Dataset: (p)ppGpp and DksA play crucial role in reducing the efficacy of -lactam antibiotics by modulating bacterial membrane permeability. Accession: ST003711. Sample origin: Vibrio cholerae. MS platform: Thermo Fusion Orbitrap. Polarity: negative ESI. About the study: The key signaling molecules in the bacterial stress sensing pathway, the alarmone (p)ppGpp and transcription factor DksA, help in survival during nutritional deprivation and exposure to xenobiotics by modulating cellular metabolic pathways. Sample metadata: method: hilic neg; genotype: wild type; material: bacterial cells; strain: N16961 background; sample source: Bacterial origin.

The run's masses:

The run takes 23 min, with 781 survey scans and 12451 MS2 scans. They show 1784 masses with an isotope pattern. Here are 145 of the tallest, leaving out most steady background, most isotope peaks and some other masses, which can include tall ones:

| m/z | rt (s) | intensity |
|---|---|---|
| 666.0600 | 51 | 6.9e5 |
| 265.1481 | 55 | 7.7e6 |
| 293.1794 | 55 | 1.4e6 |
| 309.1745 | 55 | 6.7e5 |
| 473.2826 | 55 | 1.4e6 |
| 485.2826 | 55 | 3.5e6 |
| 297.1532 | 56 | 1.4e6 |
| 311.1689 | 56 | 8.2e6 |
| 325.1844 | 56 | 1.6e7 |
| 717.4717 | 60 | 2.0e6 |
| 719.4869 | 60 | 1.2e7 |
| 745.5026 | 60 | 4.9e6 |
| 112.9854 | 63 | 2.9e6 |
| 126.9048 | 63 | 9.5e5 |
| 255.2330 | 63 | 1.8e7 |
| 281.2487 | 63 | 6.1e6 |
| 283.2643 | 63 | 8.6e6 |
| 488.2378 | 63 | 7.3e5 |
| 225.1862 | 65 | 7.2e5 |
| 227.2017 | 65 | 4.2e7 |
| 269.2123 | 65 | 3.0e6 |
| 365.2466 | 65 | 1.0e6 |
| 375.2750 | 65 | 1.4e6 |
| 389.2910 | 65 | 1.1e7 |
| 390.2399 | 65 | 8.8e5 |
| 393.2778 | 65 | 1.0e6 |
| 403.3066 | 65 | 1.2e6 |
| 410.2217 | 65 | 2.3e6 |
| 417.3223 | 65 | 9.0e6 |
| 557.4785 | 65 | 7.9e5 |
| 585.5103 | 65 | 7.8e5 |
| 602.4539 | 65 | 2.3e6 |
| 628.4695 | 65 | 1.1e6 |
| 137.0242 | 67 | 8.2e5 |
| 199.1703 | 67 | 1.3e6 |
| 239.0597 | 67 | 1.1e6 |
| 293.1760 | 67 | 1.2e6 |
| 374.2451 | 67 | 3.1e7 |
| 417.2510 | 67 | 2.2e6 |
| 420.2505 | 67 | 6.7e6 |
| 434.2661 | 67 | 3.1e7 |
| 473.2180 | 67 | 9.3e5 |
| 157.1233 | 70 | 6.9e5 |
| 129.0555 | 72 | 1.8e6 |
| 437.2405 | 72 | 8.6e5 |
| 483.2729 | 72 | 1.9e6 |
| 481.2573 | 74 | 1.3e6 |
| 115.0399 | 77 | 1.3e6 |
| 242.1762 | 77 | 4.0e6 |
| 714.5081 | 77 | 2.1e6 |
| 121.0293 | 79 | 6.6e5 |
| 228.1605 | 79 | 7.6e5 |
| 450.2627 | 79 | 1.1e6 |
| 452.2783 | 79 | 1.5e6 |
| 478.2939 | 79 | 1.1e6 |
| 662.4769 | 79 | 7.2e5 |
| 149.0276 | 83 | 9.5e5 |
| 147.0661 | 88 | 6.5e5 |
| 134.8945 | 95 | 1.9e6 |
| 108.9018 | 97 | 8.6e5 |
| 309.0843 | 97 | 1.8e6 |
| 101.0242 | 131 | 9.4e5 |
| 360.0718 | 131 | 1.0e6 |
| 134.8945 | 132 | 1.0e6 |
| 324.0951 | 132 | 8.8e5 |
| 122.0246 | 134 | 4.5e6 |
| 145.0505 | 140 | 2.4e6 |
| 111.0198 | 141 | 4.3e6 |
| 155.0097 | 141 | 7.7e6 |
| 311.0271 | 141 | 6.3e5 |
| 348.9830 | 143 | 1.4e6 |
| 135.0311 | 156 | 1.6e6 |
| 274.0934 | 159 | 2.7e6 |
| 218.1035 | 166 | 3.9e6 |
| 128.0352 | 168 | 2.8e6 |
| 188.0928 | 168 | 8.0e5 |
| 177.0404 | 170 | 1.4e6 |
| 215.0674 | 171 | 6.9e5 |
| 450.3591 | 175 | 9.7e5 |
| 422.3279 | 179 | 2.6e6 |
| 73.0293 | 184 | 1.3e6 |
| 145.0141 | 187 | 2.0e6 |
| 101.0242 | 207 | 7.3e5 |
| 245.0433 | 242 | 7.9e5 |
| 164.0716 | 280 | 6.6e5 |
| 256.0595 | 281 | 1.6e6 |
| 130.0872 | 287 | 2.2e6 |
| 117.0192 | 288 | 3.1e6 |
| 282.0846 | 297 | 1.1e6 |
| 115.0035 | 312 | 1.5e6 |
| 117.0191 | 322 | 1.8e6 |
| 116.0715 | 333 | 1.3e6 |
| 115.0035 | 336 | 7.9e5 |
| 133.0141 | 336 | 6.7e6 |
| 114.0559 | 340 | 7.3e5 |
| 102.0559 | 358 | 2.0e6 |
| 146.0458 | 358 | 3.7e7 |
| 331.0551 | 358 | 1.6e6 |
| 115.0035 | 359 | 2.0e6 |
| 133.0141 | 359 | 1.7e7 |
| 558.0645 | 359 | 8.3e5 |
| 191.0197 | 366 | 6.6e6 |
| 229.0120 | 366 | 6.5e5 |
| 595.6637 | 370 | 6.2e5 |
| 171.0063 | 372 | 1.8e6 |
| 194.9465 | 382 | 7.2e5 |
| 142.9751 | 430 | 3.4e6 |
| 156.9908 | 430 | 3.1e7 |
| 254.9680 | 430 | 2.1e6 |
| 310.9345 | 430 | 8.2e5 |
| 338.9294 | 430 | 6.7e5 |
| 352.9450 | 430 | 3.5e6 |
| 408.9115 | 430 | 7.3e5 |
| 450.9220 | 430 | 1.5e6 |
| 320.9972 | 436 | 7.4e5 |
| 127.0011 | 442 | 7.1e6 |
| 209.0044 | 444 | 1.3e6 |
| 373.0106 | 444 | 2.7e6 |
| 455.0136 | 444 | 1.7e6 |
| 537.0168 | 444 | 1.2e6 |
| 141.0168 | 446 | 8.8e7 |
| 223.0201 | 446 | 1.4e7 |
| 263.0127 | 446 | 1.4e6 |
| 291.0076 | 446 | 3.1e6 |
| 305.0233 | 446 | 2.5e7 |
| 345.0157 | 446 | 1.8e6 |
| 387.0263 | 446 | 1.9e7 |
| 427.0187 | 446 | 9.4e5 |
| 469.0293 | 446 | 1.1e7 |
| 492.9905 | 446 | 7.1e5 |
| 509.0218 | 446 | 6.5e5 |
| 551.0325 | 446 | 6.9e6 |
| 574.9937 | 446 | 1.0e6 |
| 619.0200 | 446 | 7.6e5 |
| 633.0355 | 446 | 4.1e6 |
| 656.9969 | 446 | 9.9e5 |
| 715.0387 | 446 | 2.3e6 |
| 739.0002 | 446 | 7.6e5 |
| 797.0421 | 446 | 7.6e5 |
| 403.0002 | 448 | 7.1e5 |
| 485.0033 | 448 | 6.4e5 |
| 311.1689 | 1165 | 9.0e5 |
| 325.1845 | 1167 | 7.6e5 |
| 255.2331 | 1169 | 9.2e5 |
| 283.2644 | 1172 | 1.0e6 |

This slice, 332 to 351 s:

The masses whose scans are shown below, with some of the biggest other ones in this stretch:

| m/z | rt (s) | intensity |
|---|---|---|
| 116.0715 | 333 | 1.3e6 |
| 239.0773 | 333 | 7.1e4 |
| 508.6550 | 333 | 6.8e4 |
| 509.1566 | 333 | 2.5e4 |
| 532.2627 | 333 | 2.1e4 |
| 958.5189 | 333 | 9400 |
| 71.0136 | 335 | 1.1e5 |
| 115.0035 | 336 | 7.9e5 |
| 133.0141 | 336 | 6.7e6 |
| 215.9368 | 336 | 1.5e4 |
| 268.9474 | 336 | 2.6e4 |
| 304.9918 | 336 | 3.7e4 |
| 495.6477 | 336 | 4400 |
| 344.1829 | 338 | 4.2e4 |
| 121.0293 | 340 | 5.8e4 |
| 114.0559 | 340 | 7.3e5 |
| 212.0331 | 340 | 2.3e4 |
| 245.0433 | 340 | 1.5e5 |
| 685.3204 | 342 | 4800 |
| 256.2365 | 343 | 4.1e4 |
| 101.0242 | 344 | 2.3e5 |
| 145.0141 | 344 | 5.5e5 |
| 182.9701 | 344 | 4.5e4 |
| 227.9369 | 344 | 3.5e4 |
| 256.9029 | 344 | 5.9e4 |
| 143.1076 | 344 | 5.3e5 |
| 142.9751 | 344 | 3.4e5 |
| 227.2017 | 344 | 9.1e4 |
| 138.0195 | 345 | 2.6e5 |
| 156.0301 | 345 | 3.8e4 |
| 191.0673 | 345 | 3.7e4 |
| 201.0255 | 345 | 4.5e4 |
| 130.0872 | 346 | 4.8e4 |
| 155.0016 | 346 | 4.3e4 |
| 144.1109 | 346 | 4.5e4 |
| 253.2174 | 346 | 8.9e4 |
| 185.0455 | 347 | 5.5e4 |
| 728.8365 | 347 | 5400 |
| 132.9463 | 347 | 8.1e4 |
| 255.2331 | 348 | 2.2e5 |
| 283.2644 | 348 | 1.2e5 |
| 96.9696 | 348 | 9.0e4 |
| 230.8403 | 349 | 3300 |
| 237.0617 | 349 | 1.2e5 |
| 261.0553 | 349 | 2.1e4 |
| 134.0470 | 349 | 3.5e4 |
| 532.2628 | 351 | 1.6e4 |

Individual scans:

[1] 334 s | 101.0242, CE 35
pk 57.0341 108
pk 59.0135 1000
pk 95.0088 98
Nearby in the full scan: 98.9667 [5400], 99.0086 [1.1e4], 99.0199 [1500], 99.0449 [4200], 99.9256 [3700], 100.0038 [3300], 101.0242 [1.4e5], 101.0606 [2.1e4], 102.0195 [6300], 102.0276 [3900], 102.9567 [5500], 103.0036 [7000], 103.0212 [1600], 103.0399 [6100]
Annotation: Mass differences fit C2H2O to 59.0135, CO2 to 57.0341. Tentative composition C4H5O3-.

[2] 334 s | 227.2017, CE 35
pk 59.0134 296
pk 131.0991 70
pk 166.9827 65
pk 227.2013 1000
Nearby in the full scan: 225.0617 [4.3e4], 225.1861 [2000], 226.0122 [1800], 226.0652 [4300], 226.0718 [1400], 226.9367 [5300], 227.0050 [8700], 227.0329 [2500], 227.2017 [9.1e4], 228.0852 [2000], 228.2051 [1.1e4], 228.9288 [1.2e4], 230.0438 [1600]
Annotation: C14H27O2-; most likely C14H28O2 as [M-H]-. No structure assigned.
Chance of each structure for C14H28O2 [M-H]-: Dodecyl acetate, CCCCCCCCCCCCOC(C)=O, p=25%; none of these, p=75%

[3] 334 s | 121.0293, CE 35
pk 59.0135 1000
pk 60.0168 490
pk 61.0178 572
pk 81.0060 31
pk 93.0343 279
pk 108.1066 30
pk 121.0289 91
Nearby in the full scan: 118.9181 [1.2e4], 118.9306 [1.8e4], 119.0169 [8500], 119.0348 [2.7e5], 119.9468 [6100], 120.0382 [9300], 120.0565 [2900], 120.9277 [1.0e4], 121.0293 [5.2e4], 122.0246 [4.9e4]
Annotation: Mass differences fit CO to 93.0343. C7H5O2-; most likely C7H6O2 as [M-H]-. No structure assigned.

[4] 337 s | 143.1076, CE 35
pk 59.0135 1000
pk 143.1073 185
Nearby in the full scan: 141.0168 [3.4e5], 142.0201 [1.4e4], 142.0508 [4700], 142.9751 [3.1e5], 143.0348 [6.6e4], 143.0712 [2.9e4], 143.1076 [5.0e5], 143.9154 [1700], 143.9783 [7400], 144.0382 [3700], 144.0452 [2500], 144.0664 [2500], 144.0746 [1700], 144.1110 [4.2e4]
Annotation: C8H15O2-; most likely C8H16O2 as [M-H]-. No structure assigned. A better scan would help confirm this.
Chance of each structure for C8H16O2 [M-H]-: Hexyl acetate, CCCCCCOC(C)=O, p=22%; none of these, p=78%

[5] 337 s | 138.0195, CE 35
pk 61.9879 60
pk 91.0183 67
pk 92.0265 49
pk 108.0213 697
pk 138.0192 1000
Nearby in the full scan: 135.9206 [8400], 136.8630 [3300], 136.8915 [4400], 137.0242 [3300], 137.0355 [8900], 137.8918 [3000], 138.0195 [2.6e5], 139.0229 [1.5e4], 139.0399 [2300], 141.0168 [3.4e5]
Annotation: C6H4NO3-; most likely C6H5NO3 as [M-H]-. No structure assigned.

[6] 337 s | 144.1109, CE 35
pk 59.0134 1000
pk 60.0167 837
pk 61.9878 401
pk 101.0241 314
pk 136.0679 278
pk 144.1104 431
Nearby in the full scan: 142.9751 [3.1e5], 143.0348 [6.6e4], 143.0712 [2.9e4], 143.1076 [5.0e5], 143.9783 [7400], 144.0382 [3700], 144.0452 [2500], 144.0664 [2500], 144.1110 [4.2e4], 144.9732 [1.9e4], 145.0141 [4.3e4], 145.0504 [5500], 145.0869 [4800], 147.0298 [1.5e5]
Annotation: Ion formula C8H15O2-; adduct and structure open. The selected precursor is its M+1 isotope peak.

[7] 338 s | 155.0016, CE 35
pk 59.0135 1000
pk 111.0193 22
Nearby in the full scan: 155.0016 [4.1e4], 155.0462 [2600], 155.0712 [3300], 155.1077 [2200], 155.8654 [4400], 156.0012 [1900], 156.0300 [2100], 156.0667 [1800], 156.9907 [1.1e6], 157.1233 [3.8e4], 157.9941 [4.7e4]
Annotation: Tentative composition C3H7O5S-. This spectrum alone may not be enough to confirm it.
Chance of each structure for C3H8O5S [M-H]-: LLQ, O=S(=O)(O)CC(O)CO, p=45%; 2,2-dihydroxypropane-1-sulfonic acid, CC(O)(O)CS(=O)(=O)O, p=3%; none of these, p=52%

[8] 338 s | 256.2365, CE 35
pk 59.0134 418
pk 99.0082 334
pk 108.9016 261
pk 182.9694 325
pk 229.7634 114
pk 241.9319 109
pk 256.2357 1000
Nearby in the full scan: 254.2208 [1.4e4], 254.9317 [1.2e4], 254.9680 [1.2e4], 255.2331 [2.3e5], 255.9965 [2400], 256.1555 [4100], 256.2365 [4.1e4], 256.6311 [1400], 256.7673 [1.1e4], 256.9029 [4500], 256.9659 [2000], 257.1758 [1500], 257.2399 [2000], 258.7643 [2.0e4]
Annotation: Ion formula C16H31O2-; adduct and structure open. The selected precursor is its M+1 isotope peak.

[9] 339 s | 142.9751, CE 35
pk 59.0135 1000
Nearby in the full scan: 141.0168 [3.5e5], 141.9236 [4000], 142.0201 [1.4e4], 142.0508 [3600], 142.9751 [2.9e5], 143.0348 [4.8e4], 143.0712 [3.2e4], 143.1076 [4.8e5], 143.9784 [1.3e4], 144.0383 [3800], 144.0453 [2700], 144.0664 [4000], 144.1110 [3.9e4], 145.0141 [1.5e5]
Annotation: Tentative composition C2H4ClO5-. Another ion of the same compound would help confirm this. The spectrum may be mixed.

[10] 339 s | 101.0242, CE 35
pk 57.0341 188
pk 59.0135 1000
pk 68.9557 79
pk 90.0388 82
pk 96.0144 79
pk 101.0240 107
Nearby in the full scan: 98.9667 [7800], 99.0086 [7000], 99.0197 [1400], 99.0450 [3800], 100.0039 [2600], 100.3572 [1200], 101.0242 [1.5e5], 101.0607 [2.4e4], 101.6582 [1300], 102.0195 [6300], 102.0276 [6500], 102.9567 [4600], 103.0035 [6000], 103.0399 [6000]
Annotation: Mass differences fit C2H2O to 59.0135, CO2 to 57.0341. Peaks explained: 59.0135 C2H3O2-, 57.0341 C3H5O-. Tentative composition C4H5O3-.

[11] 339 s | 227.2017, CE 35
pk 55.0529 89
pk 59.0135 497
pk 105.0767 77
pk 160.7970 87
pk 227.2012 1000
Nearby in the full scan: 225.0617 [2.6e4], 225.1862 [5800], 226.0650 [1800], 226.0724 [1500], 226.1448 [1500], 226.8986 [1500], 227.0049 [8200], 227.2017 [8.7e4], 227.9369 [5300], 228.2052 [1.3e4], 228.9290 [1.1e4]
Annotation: C14H27O2-; most likely C14H28O2 as [M-H]-. No structure assigned.
Chance of each structure for C14H28O2 [M-H]-: Dodecyl acetate, CCCCCCCCCCCCOC(C)=O, p=23%; none of these, p=77%

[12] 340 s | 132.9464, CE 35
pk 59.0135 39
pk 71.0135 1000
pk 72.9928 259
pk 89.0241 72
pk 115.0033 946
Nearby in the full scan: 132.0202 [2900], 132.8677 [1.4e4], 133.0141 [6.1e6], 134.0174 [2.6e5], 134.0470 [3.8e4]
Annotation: Not annotated. The spectrum may be mixed.

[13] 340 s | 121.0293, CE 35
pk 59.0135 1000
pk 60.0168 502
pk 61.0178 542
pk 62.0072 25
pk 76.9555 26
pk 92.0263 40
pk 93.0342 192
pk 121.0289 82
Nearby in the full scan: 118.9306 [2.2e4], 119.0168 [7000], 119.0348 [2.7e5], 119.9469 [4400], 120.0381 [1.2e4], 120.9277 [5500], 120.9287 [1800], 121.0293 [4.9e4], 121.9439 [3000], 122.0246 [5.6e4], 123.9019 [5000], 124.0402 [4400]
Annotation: Mass differences fit CO to 93.0342. C7H5O2-; most likely C7H6O2 as [M-H]-. No structure assigned.

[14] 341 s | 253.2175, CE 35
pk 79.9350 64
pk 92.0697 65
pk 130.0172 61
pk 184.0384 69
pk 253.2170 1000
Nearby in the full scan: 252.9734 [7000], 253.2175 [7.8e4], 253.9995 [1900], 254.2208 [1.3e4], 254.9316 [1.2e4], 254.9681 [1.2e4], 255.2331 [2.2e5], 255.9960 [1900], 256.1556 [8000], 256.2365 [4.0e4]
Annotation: Tentative composition C16H29O2-.

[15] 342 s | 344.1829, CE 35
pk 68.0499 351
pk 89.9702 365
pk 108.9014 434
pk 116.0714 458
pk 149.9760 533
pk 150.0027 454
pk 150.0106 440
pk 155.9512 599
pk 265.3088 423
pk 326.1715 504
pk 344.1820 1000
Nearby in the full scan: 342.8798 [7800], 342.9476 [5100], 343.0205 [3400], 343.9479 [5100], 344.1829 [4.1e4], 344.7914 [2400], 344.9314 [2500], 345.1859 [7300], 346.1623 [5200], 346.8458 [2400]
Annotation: Mass differences fit H2O to 326.1715. Ion formula C15H26N3O6-; adduct and structure open. A better scan would help confirm this. Some main peaks are unassigned, so the spectrum may be mixed.

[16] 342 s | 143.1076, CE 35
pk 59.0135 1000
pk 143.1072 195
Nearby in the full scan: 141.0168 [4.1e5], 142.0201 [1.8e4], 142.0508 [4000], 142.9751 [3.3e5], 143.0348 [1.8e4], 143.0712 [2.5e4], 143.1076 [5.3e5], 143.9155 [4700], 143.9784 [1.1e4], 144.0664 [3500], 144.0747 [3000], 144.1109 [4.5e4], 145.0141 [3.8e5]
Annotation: C8H15O2-; most likely C8H16O2 as [M-H]-. No structure assigned. A better scan would help confirm this.
Chance of each structure for C8H16O2 [M-H]-: octanoate, CCCCCCCC(=O)O, p=25%; Hexyl acetate, CCCCCCOC(C)=O, p=5%; none of these, p=70%

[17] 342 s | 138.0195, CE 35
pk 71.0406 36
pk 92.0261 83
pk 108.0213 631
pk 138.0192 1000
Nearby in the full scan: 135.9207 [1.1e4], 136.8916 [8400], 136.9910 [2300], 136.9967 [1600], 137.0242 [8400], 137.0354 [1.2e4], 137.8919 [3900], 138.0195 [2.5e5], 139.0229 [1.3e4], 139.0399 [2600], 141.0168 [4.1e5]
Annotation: [M-H]- of C6H5NO3; best candidate, uncertain: 4-Nitrophenol, O=[N+]([O-])c1ccc(O)cc1.

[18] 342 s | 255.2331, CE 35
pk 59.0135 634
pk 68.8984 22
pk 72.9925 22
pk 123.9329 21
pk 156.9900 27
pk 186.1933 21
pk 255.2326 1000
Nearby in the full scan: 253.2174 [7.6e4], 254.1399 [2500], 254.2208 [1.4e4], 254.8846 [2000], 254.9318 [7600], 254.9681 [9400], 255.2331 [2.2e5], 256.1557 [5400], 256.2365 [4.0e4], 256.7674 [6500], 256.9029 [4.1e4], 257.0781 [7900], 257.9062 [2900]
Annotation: C16H31O2-; most likely C16H32O2 as [M-H]-. No structure assigned. Class: Fatty Acyls.

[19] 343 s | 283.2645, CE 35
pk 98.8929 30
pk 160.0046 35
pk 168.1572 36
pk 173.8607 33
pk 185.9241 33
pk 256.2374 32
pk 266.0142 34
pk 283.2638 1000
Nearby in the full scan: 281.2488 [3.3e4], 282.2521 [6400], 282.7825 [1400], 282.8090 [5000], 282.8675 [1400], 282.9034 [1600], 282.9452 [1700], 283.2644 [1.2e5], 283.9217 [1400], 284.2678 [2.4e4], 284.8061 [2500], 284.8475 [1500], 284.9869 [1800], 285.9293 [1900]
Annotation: Tentative composition C18H35O2-.

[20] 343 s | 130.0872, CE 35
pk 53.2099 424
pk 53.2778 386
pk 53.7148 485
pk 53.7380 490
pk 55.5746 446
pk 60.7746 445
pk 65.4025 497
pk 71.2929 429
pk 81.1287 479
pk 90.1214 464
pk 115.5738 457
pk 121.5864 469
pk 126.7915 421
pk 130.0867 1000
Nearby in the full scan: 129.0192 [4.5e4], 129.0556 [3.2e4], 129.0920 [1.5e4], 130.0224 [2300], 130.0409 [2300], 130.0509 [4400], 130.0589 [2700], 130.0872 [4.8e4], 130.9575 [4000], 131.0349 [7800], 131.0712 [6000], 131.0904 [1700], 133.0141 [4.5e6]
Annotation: Tentative composition C6H12NO2-. A better scan would help confirm this. Some main peaks are unassigned, so the spectrum may be mixed.

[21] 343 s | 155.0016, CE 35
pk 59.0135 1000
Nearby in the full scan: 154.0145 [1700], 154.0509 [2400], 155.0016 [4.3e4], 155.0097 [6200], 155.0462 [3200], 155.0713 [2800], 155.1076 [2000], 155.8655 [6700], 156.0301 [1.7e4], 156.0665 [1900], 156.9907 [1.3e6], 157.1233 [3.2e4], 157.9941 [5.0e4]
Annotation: Tentative formulas, best first: C3H7O5S-, score 0.32; C5H4N2O2P-, score 0.16.

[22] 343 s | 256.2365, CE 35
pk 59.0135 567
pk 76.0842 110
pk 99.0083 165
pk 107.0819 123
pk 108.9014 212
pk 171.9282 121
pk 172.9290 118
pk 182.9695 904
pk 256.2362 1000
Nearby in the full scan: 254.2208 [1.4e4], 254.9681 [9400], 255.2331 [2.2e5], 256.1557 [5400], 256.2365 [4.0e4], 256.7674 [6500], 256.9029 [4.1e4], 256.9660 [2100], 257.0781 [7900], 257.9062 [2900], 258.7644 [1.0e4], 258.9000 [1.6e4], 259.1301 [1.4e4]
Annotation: Ion formula C16H31O2-; adduct and structure open. The selected precursor is its M+1 isotope peak. The spectrum may be mixed.

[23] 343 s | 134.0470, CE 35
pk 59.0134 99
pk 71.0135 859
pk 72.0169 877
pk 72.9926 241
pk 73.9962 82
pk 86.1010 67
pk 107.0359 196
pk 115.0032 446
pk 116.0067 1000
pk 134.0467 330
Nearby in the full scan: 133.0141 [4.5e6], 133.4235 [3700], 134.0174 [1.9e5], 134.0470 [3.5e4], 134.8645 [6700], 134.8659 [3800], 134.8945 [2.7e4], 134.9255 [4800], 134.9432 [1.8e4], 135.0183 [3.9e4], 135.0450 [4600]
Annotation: Tentative composition C5H4N5-. Some main peaks are unassigned, so the spectrum may be mixed. The spectrum may be mixed.

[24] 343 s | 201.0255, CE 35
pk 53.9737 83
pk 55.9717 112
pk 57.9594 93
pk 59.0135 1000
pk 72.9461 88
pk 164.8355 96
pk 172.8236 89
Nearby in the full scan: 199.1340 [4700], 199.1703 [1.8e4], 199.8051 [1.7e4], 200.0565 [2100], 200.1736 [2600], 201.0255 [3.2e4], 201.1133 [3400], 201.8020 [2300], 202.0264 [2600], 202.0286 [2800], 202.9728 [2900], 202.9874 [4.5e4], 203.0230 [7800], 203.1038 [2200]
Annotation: Likely inorganic or metal-containing ion.

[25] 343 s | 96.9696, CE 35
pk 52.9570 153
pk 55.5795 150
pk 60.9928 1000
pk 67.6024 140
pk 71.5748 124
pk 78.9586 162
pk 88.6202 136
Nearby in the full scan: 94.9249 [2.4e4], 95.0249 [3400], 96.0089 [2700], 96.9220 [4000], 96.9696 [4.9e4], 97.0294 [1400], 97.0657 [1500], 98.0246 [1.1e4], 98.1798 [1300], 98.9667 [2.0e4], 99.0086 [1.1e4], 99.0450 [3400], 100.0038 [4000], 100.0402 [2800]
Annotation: Mass differences fit H2O to 78.9586, HCl to 60.9928. Tentative composition CH2ClO3-. A better scan would help confirm this.
Chance of each structure: Carbonic acid, O=C(O)O as [M+Cl]-, p=20%; chloromethanetriol, OC(O)(O)Cl as [M-H]-, p=8%; none of these, p=72%

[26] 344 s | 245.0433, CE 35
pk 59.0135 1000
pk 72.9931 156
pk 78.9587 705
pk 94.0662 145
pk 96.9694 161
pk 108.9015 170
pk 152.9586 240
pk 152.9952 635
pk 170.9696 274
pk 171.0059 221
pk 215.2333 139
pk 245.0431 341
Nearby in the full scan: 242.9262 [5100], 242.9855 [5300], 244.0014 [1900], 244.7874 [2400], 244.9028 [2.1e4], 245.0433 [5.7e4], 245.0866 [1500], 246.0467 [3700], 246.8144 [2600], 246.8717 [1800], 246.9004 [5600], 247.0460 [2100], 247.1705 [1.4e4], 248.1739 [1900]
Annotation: Assigned product ions: 170.9696 C2H4O7P-, 152.9952 C3H6O5P-, 78.9587 O3P-, 59.0135 C2H3O2-. Ion formula C6H14O8P-; adduct and structure open.

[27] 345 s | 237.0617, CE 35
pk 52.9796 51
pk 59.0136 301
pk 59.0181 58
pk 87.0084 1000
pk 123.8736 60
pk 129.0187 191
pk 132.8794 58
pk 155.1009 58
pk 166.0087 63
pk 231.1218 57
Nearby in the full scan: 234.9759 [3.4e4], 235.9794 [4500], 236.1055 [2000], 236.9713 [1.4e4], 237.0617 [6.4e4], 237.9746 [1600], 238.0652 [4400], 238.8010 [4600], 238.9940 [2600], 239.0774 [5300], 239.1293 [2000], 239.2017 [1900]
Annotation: Assigned ions: 129.0187 C5H5O4-, 87.0084 C3H3O3-, 59.0136 C2H3O2-. Ion formula C8H13O8-; adduct and structure open.
Chance of each structure for C8H14O8 [M-H]-: 3-Deoxy-manno-oct-2-ulosonic acid, O=C(O)C1(O)CC(O)C(O)C(C(O)CO)O1, p=31%; O=C(O)C(=O)CC(O)C(O)C(O)C(O)CO, p=25%; none of these, p=44%

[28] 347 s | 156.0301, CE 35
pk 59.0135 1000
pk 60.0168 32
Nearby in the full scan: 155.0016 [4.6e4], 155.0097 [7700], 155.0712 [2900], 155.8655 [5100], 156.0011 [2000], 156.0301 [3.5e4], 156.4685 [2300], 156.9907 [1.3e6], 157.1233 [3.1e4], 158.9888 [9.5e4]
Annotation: C6H6NO4-; most likely C6H7NO4 as [M-H]-. No structure assigned.

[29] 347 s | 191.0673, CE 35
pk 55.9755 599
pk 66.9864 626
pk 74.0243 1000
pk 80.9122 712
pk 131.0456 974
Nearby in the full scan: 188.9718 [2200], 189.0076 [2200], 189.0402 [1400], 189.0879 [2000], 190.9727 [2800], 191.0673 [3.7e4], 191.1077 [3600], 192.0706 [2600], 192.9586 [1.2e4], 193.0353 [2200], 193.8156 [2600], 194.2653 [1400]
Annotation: Fragments: 131.0456 C4H7N2O3-, 74.0243 C2H4NO2-. Ion formula C6H11N2O5-; adduct and structure open.

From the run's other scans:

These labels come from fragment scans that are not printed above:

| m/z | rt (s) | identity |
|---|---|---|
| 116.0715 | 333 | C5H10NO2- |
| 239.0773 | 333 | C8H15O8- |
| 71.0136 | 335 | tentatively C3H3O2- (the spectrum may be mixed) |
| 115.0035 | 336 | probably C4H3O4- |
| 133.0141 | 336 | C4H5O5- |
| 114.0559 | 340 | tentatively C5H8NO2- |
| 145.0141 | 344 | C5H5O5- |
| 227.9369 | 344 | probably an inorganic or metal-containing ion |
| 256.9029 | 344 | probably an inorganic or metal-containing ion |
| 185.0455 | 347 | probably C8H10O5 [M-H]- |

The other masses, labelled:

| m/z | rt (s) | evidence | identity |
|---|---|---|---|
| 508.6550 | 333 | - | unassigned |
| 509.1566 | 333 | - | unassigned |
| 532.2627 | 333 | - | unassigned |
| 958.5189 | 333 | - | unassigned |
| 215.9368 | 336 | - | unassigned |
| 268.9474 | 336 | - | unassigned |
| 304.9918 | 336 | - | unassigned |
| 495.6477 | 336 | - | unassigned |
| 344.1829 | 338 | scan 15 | probably C15H26N3O6- (the spectrum may be mixed) |
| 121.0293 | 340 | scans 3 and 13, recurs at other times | probably C7H6O2 [M-H]- (perhaps background, or a peak's tail) |
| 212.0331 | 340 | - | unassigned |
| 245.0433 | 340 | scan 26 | C6H14O8P- |
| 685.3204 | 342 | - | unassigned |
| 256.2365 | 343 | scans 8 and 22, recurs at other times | perhaps an isotope peak of C16H31O2- (perhaps background, or a peak's tail) |
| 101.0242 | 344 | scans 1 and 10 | tentatively C4H5O3- |
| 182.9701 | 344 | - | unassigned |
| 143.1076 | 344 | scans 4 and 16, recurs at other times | probably C8H16O2 [M-H]- (perhaps background, or a peak's tail) |
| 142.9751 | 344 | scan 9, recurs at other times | tentatively C2H4ClO5- (the spectrum may be mixed) (perhaps background, or a peak's tail) |
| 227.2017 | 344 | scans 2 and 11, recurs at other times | probably C14H28O2 [M-H]- (perhaps background, or a peak's tail) |
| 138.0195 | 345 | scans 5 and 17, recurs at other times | tentatively 4-Nitrophenol, C6H5NO3 [M-H]-, usually a lab contaminant (perhaps background, or a peak's tail) |
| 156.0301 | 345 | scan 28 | probably C6H7NO4 [M-H]- |
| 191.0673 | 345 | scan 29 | C6H11N2O5- |
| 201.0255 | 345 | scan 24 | probably an inorganic or metal-containing ion |
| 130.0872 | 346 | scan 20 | tentatively C6H12NO2- (the spectrum may be mixed) |
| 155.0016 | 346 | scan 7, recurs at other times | tentatively C3H7O5S- (perhaps background, or a peak's tail) |
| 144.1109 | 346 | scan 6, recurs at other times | perhaps an isotope peak of C8H15O2- (perhaps background, or a peak's tail) |
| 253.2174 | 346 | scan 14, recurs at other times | tentatively C16H29O2- (perhaps background, or a peak's tail) |
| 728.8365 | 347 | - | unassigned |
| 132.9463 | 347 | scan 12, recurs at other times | unassigned (perhaps background, or a peak's tail) |
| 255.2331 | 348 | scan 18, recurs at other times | probably C16H32O2 [M-H]- (perhaps background, or a peak's tail) |
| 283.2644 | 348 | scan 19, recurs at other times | tentatively C18H35O2- (perhaps background, or a peak's tail) |
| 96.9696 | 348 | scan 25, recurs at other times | tentatively CH2ClO3- (perhaps background, or a peak's tail) |
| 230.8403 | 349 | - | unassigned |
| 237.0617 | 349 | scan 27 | C8H13O8- |
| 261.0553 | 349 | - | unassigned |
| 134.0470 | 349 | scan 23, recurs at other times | tentatively C5H4N5- (the spectrum may be mixed) (perhaps background, or a peak's tail) |
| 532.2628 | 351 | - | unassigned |